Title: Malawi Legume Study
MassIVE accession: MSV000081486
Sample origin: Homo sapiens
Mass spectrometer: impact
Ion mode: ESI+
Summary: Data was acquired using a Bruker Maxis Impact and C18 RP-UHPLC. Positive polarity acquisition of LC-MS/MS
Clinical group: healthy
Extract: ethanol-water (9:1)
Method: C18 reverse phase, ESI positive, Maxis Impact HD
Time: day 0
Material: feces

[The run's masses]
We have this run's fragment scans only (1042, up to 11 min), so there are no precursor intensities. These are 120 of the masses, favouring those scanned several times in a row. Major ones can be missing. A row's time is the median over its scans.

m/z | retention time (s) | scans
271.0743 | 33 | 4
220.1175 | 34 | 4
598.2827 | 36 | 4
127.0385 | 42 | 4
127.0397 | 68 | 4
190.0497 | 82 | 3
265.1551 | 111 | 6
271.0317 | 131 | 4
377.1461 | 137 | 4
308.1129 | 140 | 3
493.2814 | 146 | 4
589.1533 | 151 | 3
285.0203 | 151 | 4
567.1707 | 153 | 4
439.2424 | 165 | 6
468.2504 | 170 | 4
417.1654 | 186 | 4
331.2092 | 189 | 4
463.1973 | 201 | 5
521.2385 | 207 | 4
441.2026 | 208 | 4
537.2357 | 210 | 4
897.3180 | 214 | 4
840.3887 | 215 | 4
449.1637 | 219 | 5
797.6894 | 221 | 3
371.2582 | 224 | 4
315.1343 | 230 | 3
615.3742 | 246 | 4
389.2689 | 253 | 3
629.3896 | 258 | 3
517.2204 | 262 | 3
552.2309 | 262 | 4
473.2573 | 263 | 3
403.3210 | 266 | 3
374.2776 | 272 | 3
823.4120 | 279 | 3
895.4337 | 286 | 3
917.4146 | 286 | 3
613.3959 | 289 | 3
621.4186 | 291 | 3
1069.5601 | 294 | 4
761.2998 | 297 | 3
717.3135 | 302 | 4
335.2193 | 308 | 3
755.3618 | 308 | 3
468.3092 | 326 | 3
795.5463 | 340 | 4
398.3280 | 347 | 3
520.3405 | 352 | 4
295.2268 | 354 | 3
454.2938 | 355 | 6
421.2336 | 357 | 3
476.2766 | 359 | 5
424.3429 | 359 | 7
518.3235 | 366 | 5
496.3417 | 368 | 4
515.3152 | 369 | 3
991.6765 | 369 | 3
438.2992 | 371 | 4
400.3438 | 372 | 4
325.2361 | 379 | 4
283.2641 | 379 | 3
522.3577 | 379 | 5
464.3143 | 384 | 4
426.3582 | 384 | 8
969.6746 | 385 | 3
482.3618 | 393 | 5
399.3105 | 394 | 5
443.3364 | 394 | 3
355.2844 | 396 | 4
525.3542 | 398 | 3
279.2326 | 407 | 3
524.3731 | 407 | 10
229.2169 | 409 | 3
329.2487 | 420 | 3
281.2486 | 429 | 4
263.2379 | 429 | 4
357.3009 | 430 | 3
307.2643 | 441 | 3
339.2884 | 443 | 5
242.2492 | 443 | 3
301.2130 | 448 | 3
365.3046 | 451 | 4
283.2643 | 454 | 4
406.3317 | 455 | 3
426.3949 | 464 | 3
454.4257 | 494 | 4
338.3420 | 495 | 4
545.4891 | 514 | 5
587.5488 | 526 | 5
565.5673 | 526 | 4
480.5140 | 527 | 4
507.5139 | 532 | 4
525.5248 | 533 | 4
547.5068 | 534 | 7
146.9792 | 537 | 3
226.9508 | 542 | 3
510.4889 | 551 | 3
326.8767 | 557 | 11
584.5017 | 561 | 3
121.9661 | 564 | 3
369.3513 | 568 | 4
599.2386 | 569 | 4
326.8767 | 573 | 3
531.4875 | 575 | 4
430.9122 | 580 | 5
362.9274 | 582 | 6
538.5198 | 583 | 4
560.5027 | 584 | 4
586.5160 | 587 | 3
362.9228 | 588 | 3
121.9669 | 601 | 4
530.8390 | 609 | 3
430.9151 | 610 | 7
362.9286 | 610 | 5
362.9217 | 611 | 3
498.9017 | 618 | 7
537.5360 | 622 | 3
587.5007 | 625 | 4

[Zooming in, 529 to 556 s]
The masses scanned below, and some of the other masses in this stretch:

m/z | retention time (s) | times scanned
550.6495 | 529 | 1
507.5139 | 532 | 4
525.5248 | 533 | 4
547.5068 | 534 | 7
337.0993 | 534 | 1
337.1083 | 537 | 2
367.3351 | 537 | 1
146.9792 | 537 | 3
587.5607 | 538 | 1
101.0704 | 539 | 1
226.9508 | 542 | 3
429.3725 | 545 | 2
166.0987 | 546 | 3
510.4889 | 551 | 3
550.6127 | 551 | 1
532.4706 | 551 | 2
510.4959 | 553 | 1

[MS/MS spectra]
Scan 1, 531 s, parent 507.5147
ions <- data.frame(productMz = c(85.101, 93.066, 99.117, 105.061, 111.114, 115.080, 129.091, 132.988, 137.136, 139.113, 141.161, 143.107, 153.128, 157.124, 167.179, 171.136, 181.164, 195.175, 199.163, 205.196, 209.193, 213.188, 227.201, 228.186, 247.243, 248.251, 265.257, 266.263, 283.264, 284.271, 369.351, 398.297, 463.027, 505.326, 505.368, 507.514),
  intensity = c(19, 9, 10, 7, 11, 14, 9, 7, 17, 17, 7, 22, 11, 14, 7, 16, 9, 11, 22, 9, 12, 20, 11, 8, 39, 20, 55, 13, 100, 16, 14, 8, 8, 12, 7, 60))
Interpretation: Ion C34H67O2+, likely [M+H]+ of C34H66O2; structure open. A better scan would help confirm this. Estimated probability 0.74.
Possible structures for C34H66O2 [M+H]+ (probability): hexadecan-7-yl (Z)-octadec-9-enoate, CCCCCCCCC=CCCCCCCCC(=O)OC(CCCCCC)CCCCCCCCC, p=28%; 10-ethyltetradecan-7-yl (Z)-octadec-9-enoate, CCCCCCCCC=CCCCCCCCC(=O)OC(CCCCCC)CCC(CC)CCCC, p=9%; 1-O-hexadecyl (9Z)-octadecenoate, CCCCCCCCC=CCCCCCCCC(=O)OCCCCCCCCCCCCCCCC, p=6%; 13-methylpentadecyl (Z)-octadec-9-enoate, CCCCCCCCC=CCCCCCCCC(=O)OCCCCCCCCCCCCC(C)CC, p=3%; not listed, p=54%

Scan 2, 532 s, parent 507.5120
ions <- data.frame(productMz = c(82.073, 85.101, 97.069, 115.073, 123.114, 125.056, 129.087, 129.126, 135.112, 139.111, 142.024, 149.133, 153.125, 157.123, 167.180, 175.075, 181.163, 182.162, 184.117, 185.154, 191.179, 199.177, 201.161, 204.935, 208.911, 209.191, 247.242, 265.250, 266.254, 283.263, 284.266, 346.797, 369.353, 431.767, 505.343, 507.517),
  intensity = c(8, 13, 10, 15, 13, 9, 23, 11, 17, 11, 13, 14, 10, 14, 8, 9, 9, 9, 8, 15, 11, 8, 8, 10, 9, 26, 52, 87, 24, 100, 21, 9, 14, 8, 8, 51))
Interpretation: Ion formula probably C34H67O2+. Estimated probability 0.81.

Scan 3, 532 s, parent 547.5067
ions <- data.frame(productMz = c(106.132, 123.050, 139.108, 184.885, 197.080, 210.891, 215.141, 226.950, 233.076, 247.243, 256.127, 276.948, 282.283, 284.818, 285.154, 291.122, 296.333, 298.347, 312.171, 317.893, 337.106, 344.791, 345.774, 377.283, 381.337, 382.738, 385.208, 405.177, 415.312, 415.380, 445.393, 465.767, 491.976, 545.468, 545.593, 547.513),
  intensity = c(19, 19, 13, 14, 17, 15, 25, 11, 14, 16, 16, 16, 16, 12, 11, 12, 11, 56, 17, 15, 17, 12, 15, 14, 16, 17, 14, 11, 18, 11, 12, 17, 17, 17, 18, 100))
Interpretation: Ion formula probably C36H67O3+. This ion alone may not settle the call. Much of the strong signal is not assigned to this ion.

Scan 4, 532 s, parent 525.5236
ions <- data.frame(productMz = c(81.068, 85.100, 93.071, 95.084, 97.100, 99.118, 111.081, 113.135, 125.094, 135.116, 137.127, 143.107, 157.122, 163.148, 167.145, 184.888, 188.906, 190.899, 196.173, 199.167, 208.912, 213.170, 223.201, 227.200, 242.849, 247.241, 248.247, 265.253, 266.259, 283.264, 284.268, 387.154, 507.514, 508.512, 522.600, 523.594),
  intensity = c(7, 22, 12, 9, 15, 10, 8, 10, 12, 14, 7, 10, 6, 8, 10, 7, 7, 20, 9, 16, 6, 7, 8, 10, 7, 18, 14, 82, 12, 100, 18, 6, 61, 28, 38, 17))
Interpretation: Ion formula probably C34H69O3+. This ion alone may not settle the call. Estimated probability 0.78.

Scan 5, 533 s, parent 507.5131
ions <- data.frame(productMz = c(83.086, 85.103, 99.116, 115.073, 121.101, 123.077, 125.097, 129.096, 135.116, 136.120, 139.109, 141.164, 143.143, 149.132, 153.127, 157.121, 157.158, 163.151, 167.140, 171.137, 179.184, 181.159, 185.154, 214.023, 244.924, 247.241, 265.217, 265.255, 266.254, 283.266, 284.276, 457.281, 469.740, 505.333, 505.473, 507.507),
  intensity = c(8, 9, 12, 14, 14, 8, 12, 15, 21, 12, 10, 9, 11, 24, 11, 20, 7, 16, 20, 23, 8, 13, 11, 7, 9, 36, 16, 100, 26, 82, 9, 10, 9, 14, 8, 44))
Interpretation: Ion formula probably C34H67O2+. Estimated probability 0.82. Likely class: Fatty Acyls.

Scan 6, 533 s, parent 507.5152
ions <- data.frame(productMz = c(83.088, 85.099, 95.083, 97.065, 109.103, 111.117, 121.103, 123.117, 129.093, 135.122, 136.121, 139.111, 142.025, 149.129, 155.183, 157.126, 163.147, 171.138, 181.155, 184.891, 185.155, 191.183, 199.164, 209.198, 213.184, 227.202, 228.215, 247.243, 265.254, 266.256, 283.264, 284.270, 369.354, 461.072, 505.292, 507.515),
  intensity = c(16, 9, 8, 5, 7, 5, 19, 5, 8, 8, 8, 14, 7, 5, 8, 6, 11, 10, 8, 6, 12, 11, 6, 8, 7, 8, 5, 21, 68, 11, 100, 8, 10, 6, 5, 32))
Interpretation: Composition C34H67O2+; not identified further. Estimated probability 0.98. Likely class: Fatty Acyls.

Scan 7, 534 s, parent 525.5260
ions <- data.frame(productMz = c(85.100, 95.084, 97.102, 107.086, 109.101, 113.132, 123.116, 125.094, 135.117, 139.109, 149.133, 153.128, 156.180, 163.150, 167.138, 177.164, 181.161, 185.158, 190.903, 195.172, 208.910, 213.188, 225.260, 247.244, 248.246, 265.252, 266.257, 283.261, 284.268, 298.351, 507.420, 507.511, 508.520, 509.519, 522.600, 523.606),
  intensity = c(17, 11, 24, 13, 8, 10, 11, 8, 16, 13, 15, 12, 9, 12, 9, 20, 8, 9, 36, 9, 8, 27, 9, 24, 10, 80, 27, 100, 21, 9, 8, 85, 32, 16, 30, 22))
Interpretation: Assigned product ions: 507.511 C34H67O2+, 283.261 C18H35O2+, 265.252 C18H33O+, 97.102 C7H13+. Ion formula probably C34H69O3+. Estimated probability 0.51.

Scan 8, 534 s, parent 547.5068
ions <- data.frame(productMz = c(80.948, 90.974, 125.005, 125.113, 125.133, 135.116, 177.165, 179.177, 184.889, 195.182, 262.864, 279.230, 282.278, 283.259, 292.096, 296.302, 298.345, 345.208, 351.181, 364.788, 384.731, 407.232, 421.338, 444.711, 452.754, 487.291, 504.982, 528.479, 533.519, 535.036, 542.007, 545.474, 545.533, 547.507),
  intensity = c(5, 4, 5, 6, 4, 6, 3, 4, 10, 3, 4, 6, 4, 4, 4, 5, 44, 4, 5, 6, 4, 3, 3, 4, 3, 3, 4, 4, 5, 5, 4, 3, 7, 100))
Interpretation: Ion formula probably C36H67O3+. This ion alone may not settle the call.

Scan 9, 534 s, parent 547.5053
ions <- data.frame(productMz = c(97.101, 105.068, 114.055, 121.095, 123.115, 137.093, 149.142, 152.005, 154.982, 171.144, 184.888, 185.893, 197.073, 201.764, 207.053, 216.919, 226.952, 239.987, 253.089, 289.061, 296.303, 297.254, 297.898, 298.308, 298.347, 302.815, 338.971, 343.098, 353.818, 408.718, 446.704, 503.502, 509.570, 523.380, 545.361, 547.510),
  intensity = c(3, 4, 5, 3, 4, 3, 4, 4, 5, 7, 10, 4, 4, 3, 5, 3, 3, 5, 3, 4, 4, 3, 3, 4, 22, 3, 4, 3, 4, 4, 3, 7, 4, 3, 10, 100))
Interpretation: Small ions: 114.055 C5H8NO2+, 97.101 C7H13+. No formula scored well. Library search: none.

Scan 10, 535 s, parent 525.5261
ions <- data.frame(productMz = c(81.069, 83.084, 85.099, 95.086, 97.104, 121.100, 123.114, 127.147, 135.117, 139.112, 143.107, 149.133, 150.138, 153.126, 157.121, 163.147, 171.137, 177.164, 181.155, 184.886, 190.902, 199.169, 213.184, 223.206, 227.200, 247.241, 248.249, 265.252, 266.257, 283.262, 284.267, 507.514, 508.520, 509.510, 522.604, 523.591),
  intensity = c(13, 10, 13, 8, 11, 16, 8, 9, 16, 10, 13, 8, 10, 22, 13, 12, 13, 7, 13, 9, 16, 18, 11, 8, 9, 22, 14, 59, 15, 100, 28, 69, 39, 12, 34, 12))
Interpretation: Losses from the precursor: H2O to 507.514. Ion formula probably C34H69O3+. This ion alone may not settle the call. Estimated probability 0.73.

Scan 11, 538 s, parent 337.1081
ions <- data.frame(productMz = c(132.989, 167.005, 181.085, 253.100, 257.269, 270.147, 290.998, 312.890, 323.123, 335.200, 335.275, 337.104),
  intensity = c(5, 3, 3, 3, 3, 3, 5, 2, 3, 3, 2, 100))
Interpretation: Ion formula probably C18H18NaO5+. A better scan would help confirm this.

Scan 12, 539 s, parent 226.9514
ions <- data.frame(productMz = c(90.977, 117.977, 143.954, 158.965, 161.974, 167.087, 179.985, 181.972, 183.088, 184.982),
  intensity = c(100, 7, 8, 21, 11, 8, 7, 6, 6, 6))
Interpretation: Likely salt cluster ion. Estimated probability 0.80.

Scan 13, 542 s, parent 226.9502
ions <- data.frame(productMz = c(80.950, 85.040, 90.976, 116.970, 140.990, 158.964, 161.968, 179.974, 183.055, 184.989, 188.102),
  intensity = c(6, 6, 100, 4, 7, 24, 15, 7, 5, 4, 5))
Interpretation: Likely salt cluster ion. A better scan would help confirm this. Estimated probability 0.95.

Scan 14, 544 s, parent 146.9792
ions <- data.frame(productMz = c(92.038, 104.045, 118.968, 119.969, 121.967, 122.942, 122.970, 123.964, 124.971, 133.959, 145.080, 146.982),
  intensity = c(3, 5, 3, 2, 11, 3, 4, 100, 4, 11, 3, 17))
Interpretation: Likely inorganic or metal-containing ion. Estimated probability 0.80.

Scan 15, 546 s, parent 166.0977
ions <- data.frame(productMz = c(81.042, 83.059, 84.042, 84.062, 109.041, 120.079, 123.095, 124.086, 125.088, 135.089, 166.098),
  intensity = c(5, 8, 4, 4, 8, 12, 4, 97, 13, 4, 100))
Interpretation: Losses from the precursor: C2H2O to 124.086. Assigned ions: 124.086 C6H10N3+, 109.041 C5H5N2O+, 83.059 C4H7N2+. Ion C8H12N3O+, likely [M+H]+ of C8H11N3O; structure open. Estimated probability 0.79.
Possible structures for C8H11N3O [M+H]+ (probability): N-(2,4-diaminophenyl)acetamide, CC(=O)Nc1ccc(N)cc1N, p=6%; CC(=O)Nc1ccc(C)c(N)n1 (in silico), p=5%; CC(=O)Nc1nc(N)ccc1C (in silico), p=4%; CC(=O)Nc1cc(C)cc(N)n1 (in silico), p=4%; not listed, p=81%

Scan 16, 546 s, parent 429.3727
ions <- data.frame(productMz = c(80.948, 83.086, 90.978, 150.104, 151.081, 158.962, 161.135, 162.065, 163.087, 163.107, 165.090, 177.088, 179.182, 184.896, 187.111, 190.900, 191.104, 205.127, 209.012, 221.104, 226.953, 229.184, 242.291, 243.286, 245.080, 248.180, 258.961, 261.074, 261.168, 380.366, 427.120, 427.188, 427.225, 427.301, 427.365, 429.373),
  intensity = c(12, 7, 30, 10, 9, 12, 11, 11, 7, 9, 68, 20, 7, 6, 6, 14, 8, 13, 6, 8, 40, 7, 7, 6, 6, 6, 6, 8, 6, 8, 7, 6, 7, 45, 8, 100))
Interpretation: Assigned ions: 187.111 C13H15O+, 165.090 C10H13O2+, 83.086 C6H11+. Ion formula probably C29H49O2+.

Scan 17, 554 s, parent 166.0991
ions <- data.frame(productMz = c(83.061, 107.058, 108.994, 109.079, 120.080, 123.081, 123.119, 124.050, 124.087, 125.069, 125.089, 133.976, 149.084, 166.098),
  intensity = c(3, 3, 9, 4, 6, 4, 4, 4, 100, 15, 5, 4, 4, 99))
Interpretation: Losses from the precursor: C2H2O to 124.087. Ion C8H12N3O+, likely [M+H]+ of C8H11N3O; structure open. A better scan would help confirm this. Estimated probability 0.79.
Possible structures for C8H11N3O [M+H]+ (probability): N-(2,5-dimethylpyrimidin-4-yl)acetamide, CC(=O)Nc1nc(C)ncc1C (in silico), p=7%; CC(=O)Nc1cnc(C)nc1C (in silico), p=3%; CC(=O)Nc1nc(C)cnc1C (in silico), p=3%; not listed, p=87%

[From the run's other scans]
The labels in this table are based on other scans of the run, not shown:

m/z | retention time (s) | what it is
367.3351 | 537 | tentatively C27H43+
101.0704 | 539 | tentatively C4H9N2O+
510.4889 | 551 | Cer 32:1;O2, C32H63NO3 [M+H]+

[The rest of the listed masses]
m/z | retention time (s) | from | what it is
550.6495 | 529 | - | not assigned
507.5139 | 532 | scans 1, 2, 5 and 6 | probably C34H66O2 [M+H]+
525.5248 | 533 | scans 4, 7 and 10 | tentatively C34H69O3+
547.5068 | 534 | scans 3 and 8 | tentatively C36H67O3+ (the spectrum may be mixed)
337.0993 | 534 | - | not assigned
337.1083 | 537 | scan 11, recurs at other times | tentatively C18H18NaO5+ (perhaps background, or a peak's tail)
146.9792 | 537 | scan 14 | probably an inorganic or metal-containing ion
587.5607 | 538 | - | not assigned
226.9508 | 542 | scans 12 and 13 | probably a salt cluster ion
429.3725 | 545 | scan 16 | tentatively C29H49O2+
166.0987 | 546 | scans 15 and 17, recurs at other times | probably C8H11N3O [M+H]+ (perhaps background, or a peak's tail)
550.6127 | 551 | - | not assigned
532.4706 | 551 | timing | probably [M+Na]+ of the molecule that gives 510.4889 (Cer 32:1;O2)
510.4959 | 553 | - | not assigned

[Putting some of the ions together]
- At 551 s, 2 masses probably come from one molecule, Cer 32:1;O2 (C32H63NO3): 510.4889 [M+H]+ and 532.4706 [M+Na]+.